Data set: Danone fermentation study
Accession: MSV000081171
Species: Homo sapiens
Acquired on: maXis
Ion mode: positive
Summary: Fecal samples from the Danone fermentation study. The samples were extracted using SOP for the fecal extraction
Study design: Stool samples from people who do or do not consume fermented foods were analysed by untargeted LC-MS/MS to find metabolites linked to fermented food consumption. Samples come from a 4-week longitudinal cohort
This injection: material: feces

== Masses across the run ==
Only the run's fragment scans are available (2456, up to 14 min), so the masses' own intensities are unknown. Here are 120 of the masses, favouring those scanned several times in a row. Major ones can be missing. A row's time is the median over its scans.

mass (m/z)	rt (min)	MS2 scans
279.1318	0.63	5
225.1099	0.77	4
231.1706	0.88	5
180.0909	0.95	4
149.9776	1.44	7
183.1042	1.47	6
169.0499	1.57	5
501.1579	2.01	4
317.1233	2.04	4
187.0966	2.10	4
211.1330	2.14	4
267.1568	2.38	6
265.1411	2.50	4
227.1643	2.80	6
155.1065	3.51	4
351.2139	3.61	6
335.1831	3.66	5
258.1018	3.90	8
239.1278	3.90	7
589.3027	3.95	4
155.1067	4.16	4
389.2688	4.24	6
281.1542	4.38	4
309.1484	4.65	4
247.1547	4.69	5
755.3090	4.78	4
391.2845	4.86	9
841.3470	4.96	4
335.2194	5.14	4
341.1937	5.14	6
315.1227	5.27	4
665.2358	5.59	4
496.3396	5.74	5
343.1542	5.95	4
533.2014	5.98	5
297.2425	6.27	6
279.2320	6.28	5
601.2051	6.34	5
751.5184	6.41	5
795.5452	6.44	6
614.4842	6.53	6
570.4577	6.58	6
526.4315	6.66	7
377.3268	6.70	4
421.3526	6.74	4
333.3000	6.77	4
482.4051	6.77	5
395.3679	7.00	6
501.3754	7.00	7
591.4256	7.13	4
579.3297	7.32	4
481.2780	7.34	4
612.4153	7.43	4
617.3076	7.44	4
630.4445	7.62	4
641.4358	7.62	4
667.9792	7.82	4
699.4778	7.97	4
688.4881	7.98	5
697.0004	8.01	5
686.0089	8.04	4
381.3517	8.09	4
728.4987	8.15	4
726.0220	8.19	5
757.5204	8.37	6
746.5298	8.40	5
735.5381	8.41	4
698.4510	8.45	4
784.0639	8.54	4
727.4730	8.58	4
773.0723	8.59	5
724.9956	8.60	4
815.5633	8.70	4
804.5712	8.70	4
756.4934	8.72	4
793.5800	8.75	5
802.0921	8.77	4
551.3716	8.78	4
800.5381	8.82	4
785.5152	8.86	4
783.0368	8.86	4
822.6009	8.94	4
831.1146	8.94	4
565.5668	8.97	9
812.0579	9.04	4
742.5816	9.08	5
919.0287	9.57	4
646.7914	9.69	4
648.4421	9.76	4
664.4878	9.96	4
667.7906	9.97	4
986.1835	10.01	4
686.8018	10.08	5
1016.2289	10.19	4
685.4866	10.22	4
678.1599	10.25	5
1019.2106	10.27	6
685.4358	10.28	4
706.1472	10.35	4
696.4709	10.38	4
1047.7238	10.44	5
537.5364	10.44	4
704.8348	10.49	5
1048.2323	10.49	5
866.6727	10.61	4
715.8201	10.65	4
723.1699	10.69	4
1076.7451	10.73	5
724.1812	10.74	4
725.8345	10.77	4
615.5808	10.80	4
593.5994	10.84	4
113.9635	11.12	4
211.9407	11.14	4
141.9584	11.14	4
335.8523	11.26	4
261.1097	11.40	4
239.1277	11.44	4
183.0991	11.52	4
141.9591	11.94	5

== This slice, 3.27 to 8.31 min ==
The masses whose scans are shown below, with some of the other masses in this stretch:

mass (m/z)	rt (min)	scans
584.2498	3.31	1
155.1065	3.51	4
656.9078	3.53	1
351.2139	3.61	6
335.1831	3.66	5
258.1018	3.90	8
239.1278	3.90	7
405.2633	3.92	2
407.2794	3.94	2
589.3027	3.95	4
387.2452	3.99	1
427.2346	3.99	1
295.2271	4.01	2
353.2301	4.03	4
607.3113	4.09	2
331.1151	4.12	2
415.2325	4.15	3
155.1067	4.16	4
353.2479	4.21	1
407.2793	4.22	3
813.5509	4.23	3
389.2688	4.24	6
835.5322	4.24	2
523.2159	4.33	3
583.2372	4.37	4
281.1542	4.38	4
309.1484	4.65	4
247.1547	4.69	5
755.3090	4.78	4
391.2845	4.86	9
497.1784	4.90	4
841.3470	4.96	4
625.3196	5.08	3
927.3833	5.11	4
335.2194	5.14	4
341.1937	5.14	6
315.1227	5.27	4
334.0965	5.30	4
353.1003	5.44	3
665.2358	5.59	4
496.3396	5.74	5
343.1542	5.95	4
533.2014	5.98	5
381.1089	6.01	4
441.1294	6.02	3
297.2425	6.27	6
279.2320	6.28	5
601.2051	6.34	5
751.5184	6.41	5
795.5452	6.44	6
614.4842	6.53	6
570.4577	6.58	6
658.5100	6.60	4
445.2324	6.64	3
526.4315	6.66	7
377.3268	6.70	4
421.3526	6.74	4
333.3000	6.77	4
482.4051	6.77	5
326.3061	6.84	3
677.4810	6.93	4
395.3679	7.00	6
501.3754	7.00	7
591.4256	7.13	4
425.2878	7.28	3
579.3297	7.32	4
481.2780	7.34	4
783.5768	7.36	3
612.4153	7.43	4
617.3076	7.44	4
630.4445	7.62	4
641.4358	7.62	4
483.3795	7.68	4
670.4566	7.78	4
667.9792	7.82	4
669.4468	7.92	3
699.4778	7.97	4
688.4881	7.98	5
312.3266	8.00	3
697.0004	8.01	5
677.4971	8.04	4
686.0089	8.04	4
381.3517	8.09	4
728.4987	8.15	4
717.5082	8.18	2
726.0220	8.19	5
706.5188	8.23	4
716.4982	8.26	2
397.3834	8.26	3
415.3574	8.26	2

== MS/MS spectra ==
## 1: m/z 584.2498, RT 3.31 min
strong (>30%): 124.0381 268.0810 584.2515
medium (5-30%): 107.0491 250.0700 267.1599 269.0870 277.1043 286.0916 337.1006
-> Likely formula C31H37NO10 ([M+H]+, ion C31H38NO10+).
Ranked candidates for C31H37NO10 [M+H]+:
- O=C(OCC1OC(OC(CCc2ccc(O)cc2)CC(O)CCc2ccc(O)cc2)C(O)C(O)C1O)c1cccnc1 (in silico): 0.20
- something else: 0.80
Peak formulas, by exact mass:
- 584.2515 precursor
- 286.0916 C12H16NO7+
- 268.0810 C12H14NO6+
- 250.0700 C12H12NO5+
- 124.0381 C6H6NO2+
- 107.0491 C7H7O+

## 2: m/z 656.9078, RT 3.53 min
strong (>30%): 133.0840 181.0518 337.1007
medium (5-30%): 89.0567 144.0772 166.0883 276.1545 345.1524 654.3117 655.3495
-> Unassigned.

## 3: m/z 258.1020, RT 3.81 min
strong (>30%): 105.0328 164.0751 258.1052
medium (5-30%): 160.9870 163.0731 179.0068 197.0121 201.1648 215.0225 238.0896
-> Not annotated.

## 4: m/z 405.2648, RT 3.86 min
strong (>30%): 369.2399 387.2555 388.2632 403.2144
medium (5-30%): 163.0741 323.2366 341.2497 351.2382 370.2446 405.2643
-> Tentative composition C24H37O5+.

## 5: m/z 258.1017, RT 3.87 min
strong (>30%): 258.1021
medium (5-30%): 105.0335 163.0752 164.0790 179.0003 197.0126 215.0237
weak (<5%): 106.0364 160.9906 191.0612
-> Likely calcium adduct ion: CaC10H20NO4+.

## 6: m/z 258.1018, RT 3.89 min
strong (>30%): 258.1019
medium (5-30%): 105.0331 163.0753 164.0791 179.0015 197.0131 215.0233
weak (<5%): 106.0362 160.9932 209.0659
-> Likely calcium adduct ion: CaC10H20NO4+.

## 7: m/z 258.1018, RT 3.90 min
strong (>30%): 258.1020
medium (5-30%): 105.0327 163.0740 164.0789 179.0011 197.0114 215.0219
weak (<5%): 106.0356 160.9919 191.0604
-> Likely calcium adduct ion: CaC10H20NO4+.

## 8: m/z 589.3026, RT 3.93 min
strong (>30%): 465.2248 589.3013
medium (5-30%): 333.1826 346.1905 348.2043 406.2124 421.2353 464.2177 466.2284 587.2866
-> Likely formula C33H40N4O6 ([M+H]+, ion C33H41N4O6+).
Ranked candidates for C33H40N4O6 [M+H]+:
- CC=C1C(=CC2=NC(=Cc3[nH]c(CC4NC(=O)C(CC)=C4C)c(C)c3CCC(=O)O)C(CCC(=O)O)=C2C)NC(=O)C1C (in silico): 0.13
- something else: 0.87
Peak formulas, by exact mass:
- 589.3013 precursor
- 464.2177 C26H30N3O5+ (C7H11NO lost)
- 421.2353 C27H33O4+ (C6H8N4O2 lost)
- 406.2124 C24H28N3O3+ (C9H13NO3 lost)
- 348.2043 C19H28N2O4+•
- 346.1905 C22H24N3O+

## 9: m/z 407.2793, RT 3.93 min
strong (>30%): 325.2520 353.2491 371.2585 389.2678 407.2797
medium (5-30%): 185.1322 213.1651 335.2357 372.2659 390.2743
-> [M+H]+ of C24H38O5; probably 3-alpha-7-beta-12-keto, CC(CCC(=O)O)C1CCC2C3C(O)CC4CC(O)CCC4(C)C3CC(=O)C12C or a near isomer. Likely class: Steroids and steroid derivatives.
Ranked candidates for C24H38O5 [M+H]+:
- 3-alpha-7-beta-12-keto, CC(CCC(=O)O)C1CCC2C3C(O)CC4CC(O)CCC4(C)C3CC(=O)C12C: 0.24
- CC(CCC(=O)O)C1CCC2C3C(=O)CC4CC(O)CCC4(C)C3C(O)CC12C: 0.09
- 3alpha,12beta-Dihydroxy-11-oxo-5beta-cholan-24-oic Acid, CC(CCC(=O)O)C1CCC2C3CCC4CC(O)CCC4(C)C3C(=O)C(O)C12C: 0.08
- CC(CCC(=O)O)C1CC(=O)C2C3CCC4CC(O)CCC4(C)C3CC(O)C12C: 0.03
- something else: 0.56
Peak formulas, by exact mass:
- 407.2797 precursor
- 390.2743 C24H38O4+•
- 389.2678 C24H37O4+ (H2O lost)
- 372.2659 C24H36O3+•
- 371.2585 C24H35O3+ (2 H2O lost)
- 335.2357 C24H31O+
- 325.2520 C23H33O+
- 185.1322 C14H17+

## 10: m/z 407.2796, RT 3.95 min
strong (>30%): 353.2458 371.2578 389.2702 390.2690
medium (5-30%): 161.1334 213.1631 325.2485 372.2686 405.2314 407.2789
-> Likely formula C24H38O5 ([M+H]+, ion C24H39O5+).

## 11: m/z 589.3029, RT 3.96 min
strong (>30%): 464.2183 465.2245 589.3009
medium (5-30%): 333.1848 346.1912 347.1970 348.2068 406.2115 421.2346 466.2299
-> Likely formula C33H40N4O6 ([M+H]+, ion C33H41N4O6+). Likely class: Tetrapyrroles and derivatives.
Ranked candidates for C33H40N4O6 [M+H]+:
- CC=C1C(=CC2=NC(=Cc3[nH]c(CC4NC(=O)C(CC)=C4C)c(C)c3CCC(=O)O)C(CCC(=O)O)=C2C)NC(=O)C1C (in silico): 0.10
- something else: 0.90
Peak formulas, by exact mass:
- 589.3009 precursor
- 406.2115 C24H28N3O3+ (C9H13NO3 lost)
- 348.2068 C22H26N3O+
- 346.1912 C22H24N3O+
- 333.1848 C23H25O2+

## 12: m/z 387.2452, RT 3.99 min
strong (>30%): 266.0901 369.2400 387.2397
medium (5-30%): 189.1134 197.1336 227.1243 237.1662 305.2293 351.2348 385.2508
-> Unassigned.

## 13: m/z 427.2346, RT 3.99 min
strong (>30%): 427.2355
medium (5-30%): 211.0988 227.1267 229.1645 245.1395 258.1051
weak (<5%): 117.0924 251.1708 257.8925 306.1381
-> No confident match or formula.

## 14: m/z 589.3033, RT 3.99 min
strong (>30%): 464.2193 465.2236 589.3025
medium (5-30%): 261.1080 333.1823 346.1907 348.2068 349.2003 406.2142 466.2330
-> Tentative composition C33H41N4O6+. This scan alone may not settle the call.
Peak formulas, by exact mass:
- 589.3025 precursor
- 466.2330 C26H32N3O5+ (C7H9NO lost)
- 465.2236 C26H31N3O5+•
- 464.2193 C31H30NO3+
- 348.2068 C22H26N3O+
- 346.1907 C22H24N3O+
- 333.1823 C21H23N3O+•
- 261.1080 C10H17N2O6+

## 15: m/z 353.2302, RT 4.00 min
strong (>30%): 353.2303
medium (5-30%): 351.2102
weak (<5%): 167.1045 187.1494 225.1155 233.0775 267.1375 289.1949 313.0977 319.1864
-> Tentative composition C20H33O5+. This scan alone may not settle the call.

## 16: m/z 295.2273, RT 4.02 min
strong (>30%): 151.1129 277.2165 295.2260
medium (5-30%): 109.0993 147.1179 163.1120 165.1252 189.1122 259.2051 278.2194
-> The ion is C18H31O3+.

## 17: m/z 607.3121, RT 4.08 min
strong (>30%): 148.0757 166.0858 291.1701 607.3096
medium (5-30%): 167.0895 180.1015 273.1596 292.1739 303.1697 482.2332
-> Likely formula C33H42N4O7 ([M+H]+, ion C33H43N4O7+). Likely class: Tetrapyrroles and derivatives.
Peak formulas, by exact mass:
- 607.3096 precursor
- 482.2332 C31H32NO4+
- 303.1697 C17H23N2O3+
- 291.1701 C16H23N2O3+
- 273.1596 C16H21N2O2+
- 180.1015 C10H14NO2+
- 166.0858 C9H12NO2+
- 148.0757 C9H10NO+

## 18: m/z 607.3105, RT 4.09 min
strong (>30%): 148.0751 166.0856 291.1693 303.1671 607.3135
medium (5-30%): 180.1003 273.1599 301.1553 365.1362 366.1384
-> Likely formula C33H42N4O7 ([M+H]+, ion C33H43N4O7+). Likely class: Tetrapyrroles and derivatives.
Peak formulas, by exact mass:
- 607.3135 precursor
- 301.1553 C17H21N2O3+
- 291.1693 C16H23N2O3+
- 273.1599 C16H21N2O2+
- 180.1003 C8H12N4O+•
- 166.0856 C9H12NO2+
- 148.0751 C9H10NO+

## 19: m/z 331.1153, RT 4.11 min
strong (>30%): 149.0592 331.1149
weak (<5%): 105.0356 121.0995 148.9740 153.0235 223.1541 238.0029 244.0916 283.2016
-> Tentative composition C16H20NaO6+.
Peak formulas, by exact mass:
- 331.1149 precursor
- 149.0592 C9H9O2+ (C7H11NaO4 lost)

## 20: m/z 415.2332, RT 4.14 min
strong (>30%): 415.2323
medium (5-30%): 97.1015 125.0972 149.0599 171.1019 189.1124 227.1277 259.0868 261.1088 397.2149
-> The ion is C21H35O8+. This scan alone may not settle the call.

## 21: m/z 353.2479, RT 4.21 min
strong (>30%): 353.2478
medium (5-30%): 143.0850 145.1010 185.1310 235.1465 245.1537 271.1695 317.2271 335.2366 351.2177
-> The ion is C24H33O2+. Likely class: Steroids and steroid derivatives. Possibly formed in the source.
Peak formulas, by exact mass:
- 353.2478 precursor
- 335.2366 C24H31O+ (H2O lost)
- 317.2271 C24H29+ (2 H2O lost)
- 271.1695 C18H23O2+ (C6H10 lost)
- 245.1537 C16H21O2+ (C8H12 lost)
- 235.1465 C18H19+ (C6H14O2 lost)
- 145.1010 C11H13+
- 143.0850 C11H11+

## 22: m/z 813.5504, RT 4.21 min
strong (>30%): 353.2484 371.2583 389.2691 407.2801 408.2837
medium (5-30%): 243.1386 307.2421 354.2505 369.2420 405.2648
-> The ion is C48H77O10+. Likely class: Steroids and steroid derivatives.
Peak formulas, by exact mass:
- 407.2801 C24H39O5+
- 389.2691 C24H37O4+
- 371.2583 C24H35O3+
- 369.2420 C24H33O3+
- 353.2484 C24H33O2+
- 307.2421 C23H31+

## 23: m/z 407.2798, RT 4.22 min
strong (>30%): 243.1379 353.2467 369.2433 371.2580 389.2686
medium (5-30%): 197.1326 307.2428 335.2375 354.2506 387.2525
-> C24H38O5, [M+H]+: 3-alpha-7-beta-12-keto or an isomer (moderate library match). CC(CCC(=O)O)C1CCC2C3C(O)CC4CC(O)CCC4(C)C3CC(=O)C12C.
Peak formulas, by exact mass:
- 389.2686 C24H37O4+ (H2O lost)
- 371.2580 C24H35O3+ (2 H2O lost)
- 353.2467 C24H33O2+ (3 H2O lost)
- 335.2375 C24H31O+
- 197.1326 C15H17+

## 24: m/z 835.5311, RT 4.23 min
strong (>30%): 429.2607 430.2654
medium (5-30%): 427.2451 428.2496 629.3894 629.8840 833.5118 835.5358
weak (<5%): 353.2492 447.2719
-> Comes out with scan 23, and together they fit one molecule, C24H38O5, as [M+H]+ there and [2M+Na]+ here. That would make the ion C48H76NaO10+.

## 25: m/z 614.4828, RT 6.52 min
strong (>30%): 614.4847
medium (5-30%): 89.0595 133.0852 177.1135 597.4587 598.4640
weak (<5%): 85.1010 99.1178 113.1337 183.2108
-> The ion is C31H68NO10+. Likely class: Organooxygen compounds.
Peak formulas, by exact mass:
- 614.4847 precursor
- 597.4587 C31H65O10+ (NH3 lost)
- 183.2108 C13H27+
- 177.1135 C11H15NO+•
- 133.0852 C6H13O3+
- 89.0595 C4H9O2+
- 85.1010 C6H13+

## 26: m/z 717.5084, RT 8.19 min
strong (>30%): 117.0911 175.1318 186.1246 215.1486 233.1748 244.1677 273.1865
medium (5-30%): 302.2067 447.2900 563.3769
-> Small ions: 117.0911 C6H13O2+.

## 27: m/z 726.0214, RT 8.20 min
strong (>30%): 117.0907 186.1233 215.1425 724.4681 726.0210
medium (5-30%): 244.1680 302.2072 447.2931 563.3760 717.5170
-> Small ions: 117.0907 C6H13O2+.

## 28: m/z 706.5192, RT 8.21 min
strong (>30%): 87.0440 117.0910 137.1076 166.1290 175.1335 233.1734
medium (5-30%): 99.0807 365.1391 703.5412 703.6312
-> Small ions: 137.1076 C8H13N2+, 117.0910 C6H13O2+, 99.0807 C6H11O+, 87.0440 C4H7O2+.

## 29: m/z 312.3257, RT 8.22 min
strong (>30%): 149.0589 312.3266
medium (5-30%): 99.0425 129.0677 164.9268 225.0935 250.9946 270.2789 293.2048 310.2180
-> Tentative composition C20H42NO+. This scan alone may not settle the call.

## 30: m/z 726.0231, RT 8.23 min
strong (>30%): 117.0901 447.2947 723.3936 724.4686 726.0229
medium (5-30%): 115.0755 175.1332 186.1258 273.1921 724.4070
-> Small ions: 115.0755 C6H11O2+.

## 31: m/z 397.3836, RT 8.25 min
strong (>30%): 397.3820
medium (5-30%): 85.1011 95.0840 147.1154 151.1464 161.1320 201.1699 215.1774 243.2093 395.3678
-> The ion is C29H49+. This scan alone may not settle the call.

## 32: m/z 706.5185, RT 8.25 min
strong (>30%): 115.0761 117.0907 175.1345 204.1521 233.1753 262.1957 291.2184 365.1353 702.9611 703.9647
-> Small ions: 117.0907 C6H13O2+.

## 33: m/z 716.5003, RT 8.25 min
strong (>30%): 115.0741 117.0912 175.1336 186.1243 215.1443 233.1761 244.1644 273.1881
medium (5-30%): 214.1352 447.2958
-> Small ions: 117.0912 C6H13O2+.

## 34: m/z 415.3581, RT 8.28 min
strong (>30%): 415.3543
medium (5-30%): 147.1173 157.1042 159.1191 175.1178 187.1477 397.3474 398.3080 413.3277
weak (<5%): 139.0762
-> Tentative composition C28H47O2+.

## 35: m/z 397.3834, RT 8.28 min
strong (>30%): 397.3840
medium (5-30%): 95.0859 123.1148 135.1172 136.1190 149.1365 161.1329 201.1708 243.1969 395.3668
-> The ion is C29H49+.

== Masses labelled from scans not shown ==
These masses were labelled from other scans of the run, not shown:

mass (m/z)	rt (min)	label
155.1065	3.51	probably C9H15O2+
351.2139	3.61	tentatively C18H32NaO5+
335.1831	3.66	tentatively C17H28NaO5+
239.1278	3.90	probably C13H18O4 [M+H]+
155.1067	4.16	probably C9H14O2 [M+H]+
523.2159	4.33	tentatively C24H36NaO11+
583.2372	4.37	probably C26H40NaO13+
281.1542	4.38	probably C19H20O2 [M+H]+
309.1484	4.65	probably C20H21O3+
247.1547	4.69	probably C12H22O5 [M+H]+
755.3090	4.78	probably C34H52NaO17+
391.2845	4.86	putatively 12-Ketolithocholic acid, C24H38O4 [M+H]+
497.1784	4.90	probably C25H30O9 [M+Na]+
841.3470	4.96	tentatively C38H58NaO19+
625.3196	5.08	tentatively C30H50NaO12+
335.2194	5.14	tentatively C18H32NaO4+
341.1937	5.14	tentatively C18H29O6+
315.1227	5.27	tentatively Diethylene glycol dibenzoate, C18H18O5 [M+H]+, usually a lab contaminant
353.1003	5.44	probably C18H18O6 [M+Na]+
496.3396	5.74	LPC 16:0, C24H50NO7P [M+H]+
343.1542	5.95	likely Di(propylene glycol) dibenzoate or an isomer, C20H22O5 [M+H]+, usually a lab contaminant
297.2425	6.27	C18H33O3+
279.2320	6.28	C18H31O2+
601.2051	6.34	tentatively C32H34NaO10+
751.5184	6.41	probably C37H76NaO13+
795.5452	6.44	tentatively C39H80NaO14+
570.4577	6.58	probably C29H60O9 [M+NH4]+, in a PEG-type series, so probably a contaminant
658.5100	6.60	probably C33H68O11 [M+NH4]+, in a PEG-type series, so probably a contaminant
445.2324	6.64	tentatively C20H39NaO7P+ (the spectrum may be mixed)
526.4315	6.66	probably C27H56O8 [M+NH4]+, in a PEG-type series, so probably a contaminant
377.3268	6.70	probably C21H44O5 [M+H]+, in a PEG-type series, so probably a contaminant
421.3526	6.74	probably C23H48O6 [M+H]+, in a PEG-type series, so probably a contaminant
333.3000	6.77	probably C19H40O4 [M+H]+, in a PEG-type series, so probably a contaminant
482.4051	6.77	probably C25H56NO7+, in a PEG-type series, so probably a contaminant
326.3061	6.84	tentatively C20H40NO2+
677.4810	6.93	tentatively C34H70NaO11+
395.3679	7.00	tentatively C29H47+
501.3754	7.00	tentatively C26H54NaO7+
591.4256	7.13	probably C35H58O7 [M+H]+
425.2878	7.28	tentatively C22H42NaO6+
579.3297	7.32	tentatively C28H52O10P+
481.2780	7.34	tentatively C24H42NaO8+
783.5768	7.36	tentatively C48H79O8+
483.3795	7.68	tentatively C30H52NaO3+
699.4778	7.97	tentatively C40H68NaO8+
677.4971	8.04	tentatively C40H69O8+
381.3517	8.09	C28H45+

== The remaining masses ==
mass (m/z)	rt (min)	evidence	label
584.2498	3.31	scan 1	probably C31H37NO10 [M+H]+
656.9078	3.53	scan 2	unknown
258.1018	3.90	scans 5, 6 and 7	probably a calcium adduct ion
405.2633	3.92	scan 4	tentatively C24H37O5+
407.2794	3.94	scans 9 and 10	likely 3-alpha-7-beta-12-keto or an isomer, C24H38O5 [M+H]+
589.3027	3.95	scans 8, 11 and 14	probably C33H40N4O6 [M+H]+
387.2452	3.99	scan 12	unknown
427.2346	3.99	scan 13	unknown
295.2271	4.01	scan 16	probably C18H31O3+
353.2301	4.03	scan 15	tentatively C20H33O5+
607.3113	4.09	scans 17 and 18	probably C33H42N4O7 [M+H]+
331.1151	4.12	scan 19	tentatively C16H20NaO6+
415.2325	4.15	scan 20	probably C21H35O8+
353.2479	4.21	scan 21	C24H33O2+
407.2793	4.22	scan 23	tentatively 3-alpha-7-beta-12-keto or an isomer, C24H38O5 [M+H]+
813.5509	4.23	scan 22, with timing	probably [2M+H]+ of the molecule that gives 407.2793 (tentatively 3-alpha-7-beta-12-keto or an isomer)
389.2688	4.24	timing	probably [M+H-H2O]+ of the molecule that gives 407.2793 (tentatively 3-alpha-7-beta-12-keto or an isomer)
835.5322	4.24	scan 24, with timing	probably [2M+Na]+ of the molecule that gives 407.2793 (tentatively 3-alpha-7-beta-12-keto or an isomer)
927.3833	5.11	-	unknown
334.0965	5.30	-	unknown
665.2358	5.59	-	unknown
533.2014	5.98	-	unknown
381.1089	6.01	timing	probably [M+K]+ of the molecule that gives 343.1542 (likely Di(propylene glycol) dibenzoate or an isomer), usually a lab contaminant
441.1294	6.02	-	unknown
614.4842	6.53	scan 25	C31H68NO10+, in a PEG-type series, so probably a contaminant
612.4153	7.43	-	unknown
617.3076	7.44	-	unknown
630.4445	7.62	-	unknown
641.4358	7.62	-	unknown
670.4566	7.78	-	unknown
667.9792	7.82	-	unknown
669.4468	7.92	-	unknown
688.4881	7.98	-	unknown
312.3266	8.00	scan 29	tentatively C20H42NO+
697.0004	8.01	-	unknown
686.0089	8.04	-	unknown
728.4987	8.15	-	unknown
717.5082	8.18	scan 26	unknown
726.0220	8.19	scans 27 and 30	unknown
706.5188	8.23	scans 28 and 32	unknown
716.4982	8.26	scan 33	unknown
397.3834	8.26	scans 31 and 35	probably C29H49+
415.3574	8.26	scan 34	tentatively C28H47O2+

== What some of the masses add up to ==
- At 4.22 min, 4 masses probably come from one molecule, tentatively 3-alpha-7-beta-12-keto or an isomer (C24H38O5): 407.2793 [M+H]+, 389.2688 [M+H-H2O]+, 813.5509 [2M+H]+ and 835.5322 [2M+Na]+.
- At 5.95 min, 2 masses probably come from one molecule, likely Di(propylene glycol) dibenzoate or an isomer (C20H22O5), usually a lab contaminant: 343.1542 [M+H]+ and 381.1089 [M+K]+.